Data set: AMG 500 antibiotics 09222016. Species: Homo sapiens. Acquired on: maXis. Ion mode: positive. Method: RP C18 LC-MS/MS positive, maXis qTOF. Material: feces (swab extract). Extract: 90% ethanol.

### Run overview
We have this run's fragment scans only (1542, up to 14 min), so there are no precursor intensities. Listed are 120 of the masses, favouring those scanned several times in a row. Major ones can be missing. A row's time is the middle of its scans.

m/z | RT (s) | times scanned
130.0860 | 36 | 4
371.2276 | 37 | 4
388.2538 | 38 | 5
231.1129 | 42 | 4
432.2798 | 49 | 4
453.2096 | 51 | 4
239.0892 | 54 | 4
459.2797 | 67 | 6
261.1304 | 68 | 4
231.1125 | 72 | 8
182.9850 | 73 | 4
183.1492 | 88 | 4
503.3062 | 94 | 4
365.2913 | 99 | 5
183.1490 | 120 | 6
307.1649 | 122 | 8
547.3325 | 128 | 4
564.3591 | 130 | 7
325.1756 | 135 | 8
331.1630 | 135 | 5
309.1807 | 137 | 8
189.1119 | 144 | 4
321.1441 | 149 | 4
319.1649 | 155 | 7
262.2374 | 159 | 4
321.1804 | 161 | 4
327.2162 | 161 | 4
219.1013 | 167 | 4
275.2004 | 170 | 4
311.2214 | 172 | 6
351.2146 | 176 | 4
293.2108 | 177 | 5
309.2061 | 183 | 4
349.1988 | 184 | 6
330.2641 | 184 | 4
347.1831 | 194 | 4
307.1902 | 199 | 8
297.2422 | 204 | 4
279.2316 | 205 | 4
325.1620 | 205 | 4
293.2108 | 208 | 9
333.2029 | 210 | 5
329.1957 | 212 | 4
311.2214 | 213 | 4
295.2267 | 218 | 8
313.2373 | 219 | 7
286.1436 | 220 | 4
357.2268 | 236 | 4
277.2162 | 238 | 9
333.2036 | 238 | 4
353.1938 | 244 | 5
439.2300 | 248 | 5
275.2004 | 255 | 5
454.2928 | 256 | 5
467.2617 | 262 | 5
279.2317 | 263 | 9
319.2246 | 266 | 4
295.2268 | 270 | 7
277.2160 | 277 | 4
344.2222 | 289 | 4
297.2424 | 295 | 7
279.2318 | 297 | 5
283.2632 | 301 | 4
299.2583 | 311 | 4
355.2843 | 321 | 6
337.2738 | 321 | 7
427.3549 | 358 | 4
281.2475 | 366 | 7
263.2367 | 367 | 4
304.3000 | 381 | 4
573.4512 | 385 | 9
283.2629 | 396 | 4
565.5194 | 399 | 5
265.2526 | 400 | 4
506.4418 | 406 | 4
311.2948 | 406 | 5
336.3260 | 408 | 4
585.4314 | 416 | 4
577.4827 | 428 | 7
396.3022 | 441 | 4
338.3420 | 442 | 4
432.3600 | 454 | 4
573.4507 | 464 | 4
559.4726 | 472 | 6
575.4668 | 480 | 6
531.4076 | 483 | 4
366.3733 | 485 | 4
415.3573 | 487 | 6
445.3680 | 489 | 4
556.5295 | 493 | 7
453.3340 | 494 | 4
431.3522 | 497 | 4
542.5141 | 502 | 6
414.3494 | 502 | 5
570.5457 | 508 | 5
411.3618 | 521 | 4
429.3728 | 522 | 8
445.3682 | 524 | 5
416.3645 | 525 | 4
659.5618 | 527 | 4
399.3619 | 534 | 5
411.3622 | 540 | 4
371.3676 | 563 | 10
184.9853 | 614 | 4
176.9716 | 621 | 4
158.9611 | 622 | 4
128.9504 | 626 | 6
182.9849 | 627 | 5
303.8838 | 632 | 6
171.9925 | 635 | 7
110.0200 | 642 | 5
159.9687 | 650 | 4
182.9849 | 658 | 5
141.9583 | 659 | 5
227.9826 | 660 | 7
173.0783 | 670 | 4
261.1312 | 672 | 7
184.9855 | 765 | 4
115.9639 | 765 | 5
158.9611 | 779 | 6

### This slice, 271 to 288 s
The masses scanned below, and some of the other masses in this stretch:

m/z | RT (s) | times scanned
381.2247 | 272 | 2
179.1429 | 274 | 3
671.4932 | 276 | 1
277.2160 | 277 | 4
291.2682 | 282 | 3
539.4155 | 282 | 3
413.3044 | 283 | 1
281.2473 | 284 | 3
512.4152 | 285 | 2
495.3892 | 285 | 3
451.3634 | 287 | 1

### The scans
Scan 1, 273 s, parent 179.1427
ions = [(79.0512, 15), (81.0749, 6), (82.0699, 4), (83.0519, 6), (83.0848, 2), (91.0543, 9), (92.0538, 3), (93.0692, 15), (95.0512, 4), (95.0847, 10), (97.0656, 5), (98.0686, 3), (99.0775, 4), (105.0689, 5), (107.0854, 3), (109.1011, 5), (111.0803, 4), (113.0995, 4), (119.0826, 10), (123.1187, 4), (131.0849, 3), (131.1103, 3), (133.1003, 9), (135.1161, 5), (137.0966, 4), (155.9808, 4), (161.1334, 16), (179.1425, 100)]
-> Ion formula C12H19O+; adduct and structure open. Possibly formed in the source.

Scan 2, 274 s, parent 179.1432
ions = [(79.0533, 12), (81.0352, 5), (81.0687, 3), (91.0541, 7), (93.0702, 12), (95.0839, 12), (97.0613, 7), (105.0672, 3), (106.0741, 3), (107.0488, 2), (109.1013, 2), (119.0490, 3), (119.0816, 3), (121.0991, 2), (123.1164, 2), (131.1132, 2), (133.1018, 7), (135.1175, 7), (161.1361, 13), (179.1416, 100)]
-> Ion formula C12H19O+; adduct and structure open. Possibly formed in the source.

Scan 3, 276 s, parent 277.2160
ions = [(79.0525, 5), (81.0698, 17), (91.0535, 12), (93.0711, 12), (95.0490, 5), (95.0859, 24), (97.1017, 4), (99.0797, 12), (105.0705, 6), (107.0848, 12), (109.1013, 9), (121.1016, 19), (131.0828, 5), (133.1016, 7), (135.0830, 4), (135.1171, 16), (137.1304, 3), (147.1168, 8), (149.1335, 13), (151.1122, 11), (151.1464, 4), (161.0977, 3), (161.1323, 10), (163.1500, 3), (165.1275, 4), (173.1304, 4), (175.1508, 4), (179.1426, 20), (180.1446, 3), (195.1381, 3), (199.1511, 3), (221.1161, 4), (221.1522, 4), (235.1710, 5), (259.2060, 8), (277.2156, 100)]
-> Ion formula C18H29O2+; adduct and structure open. (p = 1.00).
Peak assignments: 81.0698 C6H9+ (loss of C12H20O2) | 91.0535 C7H7+ (loss of C11H22O2) | 95.0490 C6H7O+ (loss of C12H22O) | 95.0859 C7H11+ (loss of C11H18O2) | 97.1017 C7H13+ (loss of C11H16O2) | 99.0797 C6H11O+ (loss of C12H18O) | 105.0705 C8H9+ (loss of C10H20O2) | 107.0848 C8H11+ (loss of C10H18O2) | 109.1013 C8H13+ (loss of C10H16O2) | 121.1016 C9H13+ (loss of C9H16O2) | 133.1016 C10H13+ (loss of C8H16O2) | 135.1171 C10H15+ (loss of C8H14O2) | 147.1168 C11H15+ (loss of C7H14O2) | 151.1122 C10H15O+ (loss of C8H14O) | 161.1323 C12H17+ (loss of C6H12O2) | 165.1275 C11H17O+ (loss of C7H12O) | 179.1426 C12H19O+ (loss of C6H10O) | 195.1381 C12H19O2+ (loss of C6H10) | 221.1522 C14H21O2+ (loss of C4H8) | 259.2060 C18H27O+ (loss of H2O) | 277.2156 precursor

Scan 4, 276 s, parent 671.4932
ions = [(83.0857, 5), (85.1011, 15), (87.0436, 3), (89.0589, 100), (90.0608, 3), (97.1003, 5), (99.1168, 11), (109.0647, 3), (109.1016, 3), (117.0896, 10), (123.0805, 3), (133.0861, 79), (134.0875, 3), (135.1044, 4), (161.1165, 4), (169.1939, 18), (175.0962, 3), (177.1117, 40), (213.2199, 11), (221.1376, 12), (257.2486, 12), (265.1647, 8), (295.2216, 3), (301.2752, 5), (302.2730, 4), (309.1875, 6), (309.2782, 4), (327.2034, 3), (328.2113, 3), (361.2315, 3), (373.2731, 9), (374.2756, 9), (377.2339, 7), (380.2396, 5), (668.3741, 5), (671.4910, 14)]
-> C34H71O12+; most likely C34H70O12 as [M+H]+. No structure assigned. (p = 0.76).
Structure candidates for C34H70O12 [M+H]+, most likely first: CCCCCCCCCCCCOCCOCCOCCOCCOCCOCCOCCOCCOCCOCCOCCO 40% | not listed 60%
Peak assignments: 83.0857 C6H11+ | 85.1011 C6H13+ | 89.0589 C4H9O2+ | 97.1003 C7H13+ | 99.1168 C7H15+ | 133.0861 C6H13O3+ | 169.1939 C12H25+ | 177.1117 C8H17O4+ | 213.2199 C14H29O+ | 221.1376 C10H21O5+ | 265.1647 C12H25O6+ | 309.2782 C20H37O2+ | 671.4910 precursor

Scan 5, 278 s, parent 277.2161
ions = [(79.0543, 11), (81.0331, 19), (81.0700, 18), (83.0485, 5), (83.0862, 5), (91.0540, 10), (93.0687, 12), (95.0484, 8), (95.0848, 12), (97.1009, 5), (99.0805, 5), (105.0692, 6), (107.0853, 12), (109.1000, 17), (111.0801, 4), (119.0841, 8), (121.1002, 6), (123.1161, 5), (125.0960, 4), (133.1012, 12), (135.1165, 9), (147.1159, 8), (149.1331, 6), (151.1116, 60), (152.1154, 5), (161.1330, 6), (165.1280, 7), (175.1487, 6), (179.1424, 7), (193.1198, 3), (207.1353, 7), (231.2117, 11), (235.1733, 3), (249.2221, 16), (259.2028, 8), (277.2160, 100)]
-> Ion formula C18H29O2+; adduct and structure open. (p = 1.00).
Peak assignments: 79.0543 C6H7+ (loss of C12H22O2) | 81.0331 C5H5O+ (loss of C13H24O) | 81.0700 C6H9+ (loss of C12H20O2) | 83.0485 C5H7O+ (loss of C13H22O) | 83.0862 C6H11+ (loss of C12H18O2) | 91.0540 C7H7+ (loss of C11H22O2) | 93.0687 C7H9+ (loss of C11H20O2) | 95.0484 C6H7O+ (loss of C12H22O) | 95.0848 C7H11+ (loss of C11H18O2) | 97.1009 C7H13+ (loss of C11H16O2) | 99.0805 C6H11O+ (loss of C12H18O) | 105.0692 C8H9+ (loss of C10H20O2) | 107.0853 C8H11+ (loss of C10H18O2) | 109.1000 C8H13+ (loss of C10H16O2) | 111.0801 C7H11O+ (loss of C11H18O) | 121.1002 C9H13+ (loss of C9H16O2) | 123.1161 C9H15+ (loss of C9H14O2) | 125.0960 C8H13O+ (loss of C10H16O) | 133.1012 C10H13+ (loss of C8H16O2) | 135.1165 C10H15+ (loss of C8H14O2) | 147.1159 C11H15+ (loss of C7H14O2) | 149.1331 C11H17+ (loss of C7H12O2) | 151.1116 C10H15O+ (loss of C8H14O) | 161.1330 C12H17+ (loss of C6H12O2) | 165.1280 C11H17O+ (loss of C7H12O) | 179.1424 C12H19O+ (loss of C6H10O) | 277.2160 precursor

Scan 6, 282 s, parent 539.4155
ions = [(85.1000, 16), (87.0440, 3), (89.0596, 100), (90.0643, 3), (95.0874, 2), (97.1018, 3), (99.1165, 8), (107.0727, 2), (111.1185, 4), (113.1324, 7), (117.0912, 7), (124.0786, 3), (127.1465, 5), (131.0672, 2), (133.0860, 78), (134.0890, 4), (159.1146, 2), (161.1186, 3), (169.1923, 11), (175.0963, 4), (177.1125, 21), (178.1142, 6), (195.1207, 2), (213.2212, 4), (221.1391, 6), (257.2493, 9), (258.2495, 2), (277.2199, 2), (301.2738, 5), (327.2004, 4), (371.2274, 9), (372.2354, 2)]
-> C28H59O9+; most likely C28H58O9 as [M+H]+. No structure assigned. (p = 0.89).
Structure candidates for C28H58O9 [M+H]+, most likely first: Octaethylene glycol monododecyl ether, CCCCCCCCCCCCOCCOCCOCCOCCOCCOCCOCCOCCO 47% | CC(C)CC(C)CC(CC(C)C)OCCOCCOCCOCCOCCOCCOCCOCCO 5% | not listed 48%
Peak assignments: 85.1000 C6H13+ | 89.0596 C4H9O2+ | 99.1165 C7H15+ | 113.1324 C8H17+ | 117.0912 C6H13O2+ | 133.0860 C6H13O3+ | 175.0963 C8H15O4+ | 177.1125 C8H17O4+ | 213.2212 C14H29O+ | 301.2738 C18H37O3+ | 327.2004 C14H31O8+ | 371.2274 C16H35O9+ (loss of C12H24)

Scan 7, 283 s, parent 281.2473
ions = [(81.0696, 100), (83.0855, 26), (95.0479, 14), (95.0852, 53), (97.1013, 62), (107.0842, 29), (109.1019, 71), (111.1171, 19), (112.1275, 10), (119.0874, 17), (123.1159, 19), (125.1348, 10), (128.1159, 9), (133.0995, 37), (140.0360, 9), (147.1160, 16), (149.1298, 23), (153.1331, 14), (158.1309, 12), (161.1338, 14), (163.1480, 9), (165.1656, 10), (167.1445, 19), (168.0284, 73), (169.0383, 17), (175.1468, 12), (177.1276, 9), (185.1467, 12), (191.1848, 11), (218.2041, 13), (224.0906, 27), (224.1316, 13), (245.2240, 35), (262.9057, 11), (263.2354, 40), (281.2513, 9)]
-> Ion formula C18H33O2+; adduct and structure open.

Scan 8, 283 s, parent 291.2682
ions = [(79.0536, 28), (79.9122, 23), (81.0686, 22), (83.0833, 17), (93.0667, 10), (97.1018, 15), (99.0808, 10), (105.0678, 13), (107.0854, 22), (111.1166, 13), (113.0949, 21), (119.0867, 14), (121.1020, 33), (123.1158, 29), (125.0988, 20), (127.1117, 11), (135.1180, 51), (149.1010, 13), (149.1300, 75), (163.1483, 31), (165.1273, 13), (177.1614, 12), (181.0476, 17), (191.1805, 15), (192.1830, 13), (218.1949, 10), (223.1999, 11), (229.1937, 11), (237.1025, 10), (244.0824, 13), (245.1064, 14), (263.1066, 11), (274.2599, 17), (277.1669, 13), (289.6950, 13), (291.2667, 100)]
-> Ion formula C20H35O+; adduct and structure open.

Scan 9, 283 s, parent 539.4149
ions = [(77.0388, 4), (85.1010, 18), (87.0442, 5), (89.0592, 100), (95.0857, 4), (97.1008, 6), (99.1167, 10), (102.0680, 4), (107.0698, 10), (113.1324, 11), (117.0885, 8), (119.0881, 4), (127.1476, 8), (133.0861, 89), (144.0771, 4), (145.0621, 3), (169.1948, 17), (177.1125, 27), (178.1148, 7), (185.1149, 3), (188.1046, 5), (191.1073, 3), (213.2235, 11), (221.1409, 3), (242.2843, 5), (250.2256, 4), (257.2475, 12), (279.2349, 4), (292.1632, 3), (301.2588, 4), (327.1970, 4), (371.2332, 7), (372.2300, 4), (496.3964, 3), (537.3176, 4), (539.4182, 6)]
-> C28H59O9+; most likely C28H58O9 as [M+H]+. No structure assigned. (p = 0.94).
Structure candidates for C28H58O9 [M+H]+, most likely first: Octaethylene glycol monododecyl ether, CCCCCCCCCCCCOCCOCCOCCOCCOCCOCCOCCOCCO 50% | not listed 50%
Peak assignments: 85.1010 C6H13+ | 87.0442 C4H7O2+ | 89.0592 C4H9O2+ | 95.0857 C7H11+ | 97.1008 C7H13+ | 99.1167 C7H15+ | 107.0698 C4H11O3+ | 113.1324 C8H17+ | 127.1476 C9H19+ | 133.0861 C6H13O3+ | 169.1948 C12H25+ | 177.1125 C8H17O4+ | 257.2475 C16H33O2+ | 539.4182 precursor

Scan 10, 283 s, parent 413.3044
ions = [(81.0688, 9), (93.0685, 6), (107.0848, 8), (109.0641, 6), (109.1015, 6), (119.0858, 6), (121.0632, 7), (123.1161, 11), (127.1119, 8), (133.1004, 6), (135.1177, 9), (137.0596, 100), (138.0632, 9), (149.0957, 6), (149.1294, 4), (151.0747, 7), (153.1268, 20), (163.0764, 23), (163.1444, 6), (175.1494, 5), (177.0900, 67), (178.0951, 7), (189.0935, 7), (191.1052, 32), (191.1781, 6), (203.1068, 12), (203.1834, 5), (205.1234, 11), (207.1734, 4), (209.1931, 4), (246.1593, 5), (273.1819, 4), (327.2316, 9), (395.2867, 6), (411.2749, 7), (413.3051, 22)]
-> Ion formula C27H41O3+; adduct and structure open. (p = 1.00).
Structure candidates for C27H40O3 [M+H]+, most likely first: CC(=CCCC1(C)CCc2cc(O)cc(C)c2O1)CCC=C(C)CCC(=O)C(C)C 18% | CC(=CCCC1(C)CCc2cc(O)cc(C)c2O1)CCCC(C)C(=O)C=CC(C)C 9% | CC(C)=CC(O)CC(C)=CCCC(C)=CCCC1(C)CCc2cc(O)cc(C)c2O1 6% | CC(=CCCC1(C)CCc2cc(O)cc(C)c2O1)CCC=C(C)CCC1OC1(C)C 5% | CC(=CCCC(C)=CCCC(C)=CCCC1(C)CCc2cc(O)cc(C)c2O1)CO 3% | not listed 59%
Peak assignments: 81.0688 C6H9+ | 107.0848 C8H11+ | 109.0641 C7H9O+ | 109.1015 C8H13+ | 119.0858 C9H11+ | 123.1161 C9H15+ | 127.1119 C8H15O+ | 133.1004 C10H13+ | 137.0596 C8H9O2+ | 149.0957 C10H13O+ | 151.0747 C9H11O2+ | 153.1268 C10H17O+ | 177.0900 C11H13O2+ | 191.1781 C14H23+ | 203.1068 C13H15O2+ | 207.1734 C14H23O+ | 327.2316 C22H31O2+ (loss of C5H10O) | 413.3051 precursor

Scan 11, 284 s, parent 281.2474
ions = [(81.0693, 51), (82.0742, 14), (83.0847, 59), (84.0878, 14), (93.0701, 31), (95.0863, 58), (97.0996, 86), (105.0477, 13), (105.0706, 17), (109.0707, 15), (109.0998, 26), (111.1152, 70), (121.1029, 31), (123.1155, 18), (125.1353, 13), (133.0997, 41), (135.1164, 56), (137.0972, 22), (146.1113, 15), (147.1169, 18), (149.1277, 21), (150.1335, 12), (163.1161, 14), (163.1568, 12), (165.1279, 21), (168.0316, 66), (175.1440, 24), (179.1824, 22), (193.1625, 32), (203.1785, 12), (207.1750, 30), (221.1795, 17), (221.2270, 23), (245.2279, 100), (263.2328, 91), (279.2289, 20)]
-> Ion formula C18H33O2+; adduct and structure open. A better scan would help confirm this.

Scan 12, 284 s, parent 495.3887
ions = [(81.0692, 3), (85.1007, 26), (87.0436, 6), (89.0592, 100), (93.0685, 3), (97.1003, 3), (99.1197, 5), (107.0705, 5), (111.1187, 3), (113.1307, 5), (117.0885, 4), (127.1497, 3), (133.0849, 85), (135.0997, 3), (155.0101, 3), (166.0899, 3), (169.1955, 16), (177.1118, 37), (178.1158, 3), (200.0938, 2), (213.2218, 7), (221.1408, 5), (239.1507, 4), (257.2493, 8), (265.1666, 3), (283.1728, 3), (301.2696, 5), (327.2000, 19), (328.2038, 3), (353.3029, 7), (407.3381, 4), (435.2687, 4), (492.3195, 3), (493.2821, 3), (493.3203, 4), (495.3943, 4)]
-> C26H55O8+; most likely C26H54O8 as [M+H]+. No structure assigned. (p = 0.96). Likely class: Organooxygen compounds.
Structure candidates for C26H54O8 [M+H]+, most likely first: Dodecylheptaglycol, CCCCCCCCCCCCOCCOCCOCCOCCOCCOCCOCCO 49% | not listed 51%
Peak assignments: 85.1007 C6H13+ | 87.0436 C4H7O2+ | 89.0592 C4H9O2+ | 107.0705 C4H11O3+ | 133.0849 C6H13O3+ | 169.1955 C12H25+ | 177.1118 C8H17O4+ | 327.2000 C14H31O8+ (loss of C12H24)

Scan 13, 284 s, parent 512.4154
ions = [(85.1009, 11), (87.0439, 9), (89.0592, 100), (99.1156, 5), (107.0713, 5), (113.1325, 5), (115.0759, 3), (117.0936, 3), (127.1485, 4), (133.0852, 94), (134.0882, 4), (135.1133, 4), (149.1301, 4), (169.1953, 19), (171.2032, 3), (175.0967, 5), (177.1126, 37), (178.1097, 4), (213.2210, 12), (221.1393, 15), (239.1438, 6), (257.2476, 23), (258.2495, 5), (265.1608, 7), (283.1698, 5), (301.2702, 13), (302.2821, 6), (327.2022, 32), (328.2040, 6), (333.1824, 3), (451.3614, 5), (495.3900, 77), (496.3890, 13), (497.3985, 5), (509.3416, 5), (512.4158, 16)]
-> Comes out with scan 12, and together they fit one molecule, C26H54O8, as [M+H]+ there and [M+NH4]+ here. Tentatively Dodecylheptaglycol, CCCCCCCCCCCCOCCOCCOCCOCCOCCOCCOCCO or a related isomer (C26H54O8, [M+NH4]+). (p = 0.68).
Peak assignments: 85.1009 C6H13+ | 87.0439 C4H7O2+ | 89.0592 C4H9O2+ | 113.1325 C8H17+ | 127.1485 C9H19+ | 133.0852 C6H13O3+ | 169.1953 C12H25+ | 175.0967 C8H15O4+ | 177.1126 C8H17O4+ | 213.2210 C14H29O+ | 257.2476 C16H33O2+ | 451.3614 C24H51O7+ (loss of C2H7NO) | 495.3900 C26H55O8+ (loss of NH3) | 512.4158 precursor

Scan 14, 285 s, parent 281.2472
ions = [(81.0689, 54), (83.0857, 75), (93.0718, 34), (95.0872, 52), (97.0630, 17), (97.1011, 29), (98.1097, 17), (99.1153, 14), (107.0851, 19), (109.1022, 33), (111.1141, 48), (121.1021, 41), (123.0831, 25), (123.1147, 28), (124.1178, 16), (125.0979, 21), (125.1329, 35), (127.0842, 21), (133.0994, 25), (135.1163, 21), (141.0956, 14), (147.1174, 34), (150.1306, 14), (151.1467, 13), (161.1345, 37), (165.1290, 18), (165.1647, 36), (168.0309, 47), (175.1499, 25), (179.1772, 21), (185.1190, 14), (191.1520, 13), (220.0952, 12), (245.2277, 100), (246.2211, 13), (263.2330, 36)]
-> Ion formula C18H33O2+; adduct and structure open.

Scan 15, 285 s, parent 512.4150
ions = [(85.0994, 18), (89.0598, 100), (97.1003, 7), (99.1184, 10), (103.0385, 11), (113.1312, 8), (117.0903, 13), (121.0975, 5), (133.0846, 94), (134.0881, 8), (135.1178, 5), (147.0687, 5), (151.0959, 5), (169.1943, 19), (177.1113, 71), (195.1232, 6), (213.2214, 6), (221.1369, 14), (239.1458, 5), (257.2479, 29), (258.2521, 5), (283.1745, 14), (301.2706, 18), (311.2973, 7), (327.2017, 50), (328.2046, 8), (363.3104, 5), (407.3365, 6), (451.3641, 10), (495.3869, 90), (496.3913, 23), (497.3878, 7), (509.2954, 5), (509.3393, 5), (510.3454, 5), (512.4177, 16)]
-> Comes out with scan 12, and together they fit one molecule, C26H54O8, as [M+H]+ there and [M+NH4]+ here. Tentatively Dodecylheptaglycol, CCCCCCCCCCCCOCCOCCOCCOCCOCCOCCOCCO or a related isomer (C26H54O8, [M+NH4]+). (p = 0.67). Likely class: Organooxygen compounds.
Peak assignments: 89.0598 C4H9O2+ | 97.1003 C7H13+ | 103.0385 C4H7O3+ | 117.0903 C6H13O2+ | 133.0846 C6H13O3+ | 151.0959 C6H15O4+ | 169.1943 C12H25+ | 177.1113 C8H17O4+ | 195.1232 C8H19O5+ | 213.2214 C14H29O+ | 221.1369 C10H21O5+ | 257.2479 C16H33O2+ | 283.1745 C12H27O7+ | 327.2017 C14H31O8+ (loss of C12H27N) | 363.3104 C20H43O5+ (loss of C6H15NO3) | 407.3365 C22H47O6+ (loss of C4H11NO2) | 495.3869 C26H55O8+ (loss of NH3) | 512.4177 precursor

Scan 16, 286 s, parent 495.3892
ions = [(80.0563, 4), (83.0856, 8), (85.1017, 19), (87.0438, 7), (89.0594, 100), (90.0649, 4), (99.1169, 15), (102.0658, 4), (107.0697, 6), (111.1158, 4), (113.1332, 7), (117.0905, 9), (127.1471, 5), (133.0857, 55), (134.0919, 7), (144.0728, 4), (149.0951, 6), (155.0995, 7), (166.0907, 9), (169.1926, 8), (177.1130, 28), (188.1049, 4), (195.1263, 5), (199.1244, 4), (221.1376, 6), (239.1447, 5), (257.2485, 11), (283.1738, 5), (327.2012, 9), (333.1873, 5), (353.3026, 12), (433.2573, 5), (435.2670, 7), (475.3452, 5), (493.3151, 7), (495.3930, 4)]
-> Comes out with scan 13, and together they fit one molecule, C26H54O8, as [M+NH4]+ there and [M+H]+ here. Tentatively Dodecylheptaglycol, CCCCCCCCCCCCOCCOCCOCCOCCOCCOCCOCCO or a related isomer (C26H54O8, [M+H]+). (p = 0.51).
Structure candidates for C26H54O8 [M+H]+, most likely first: Dodecylheptaglycol, CCCCCCCCCCCCOCCOCCOCCOCCOCCOCCOCCO 38% | not listed 62%
Peak assignments: 83.0856 C6H11+ | 85.1017 C6H13+ | 87.0438 C4H7O2+ | 89.0594 C4H9O2+ | 99.1169 C7H15+ | 107.0697 C4H11O3+ | 111.1158 C8H15+ | 113.1332 C8H17+ | 117.0905 C6H13O2+ | 127.1471 C9H19+ | 133.0857 C6H13O3+ | 149.0951 C10H13O+ | 221.1376 C10H21O5+ | 283.1738 C12H27O7+ | 327.2012 C14H31O8+ (loss of C12H24) | 495.3930 precursor

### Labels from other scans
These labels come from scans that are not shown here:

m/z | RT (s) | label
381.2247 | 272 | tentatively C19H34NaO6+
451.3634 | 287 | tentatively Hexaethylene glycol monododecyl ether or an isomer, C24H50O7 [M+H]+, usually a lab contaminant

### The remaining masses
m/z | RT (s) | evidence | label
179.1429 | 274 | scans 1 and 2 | probably C12H19O+
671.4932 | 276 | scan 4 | probably C34H70O12 [M+H]+
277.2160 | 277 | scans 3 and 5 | C18H29O2+
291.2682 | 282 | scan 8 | probably C20H35O+
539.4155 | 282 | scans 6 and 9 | probably C28H58O9 [M+H]+, in a PEG-type series, so probably a contaminant
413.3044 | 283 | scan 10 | C27H41O3+
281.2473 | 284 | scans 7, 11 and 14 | probably C18H33O2+
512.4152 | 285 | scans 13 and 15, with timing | probably [M+NH4]+ of the molecule that gives 495.3892 (tentatively Dodecylheptaglycol or an isomer), usually a lab contaminant
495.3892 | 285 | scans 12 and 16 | tentatively Dodecylheptaglycol or an isomer, C26H54O8 [M+H]+, usually a lab contaminant

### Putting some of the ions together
- At 285 s, 2 masses probably come from one molecule, tentatively Dodecylheptaglycol or an isomer (C26H54O8), usually a lab contaminant: 495.3892 [M+H]+ and 512.4152 [M+NH4]+.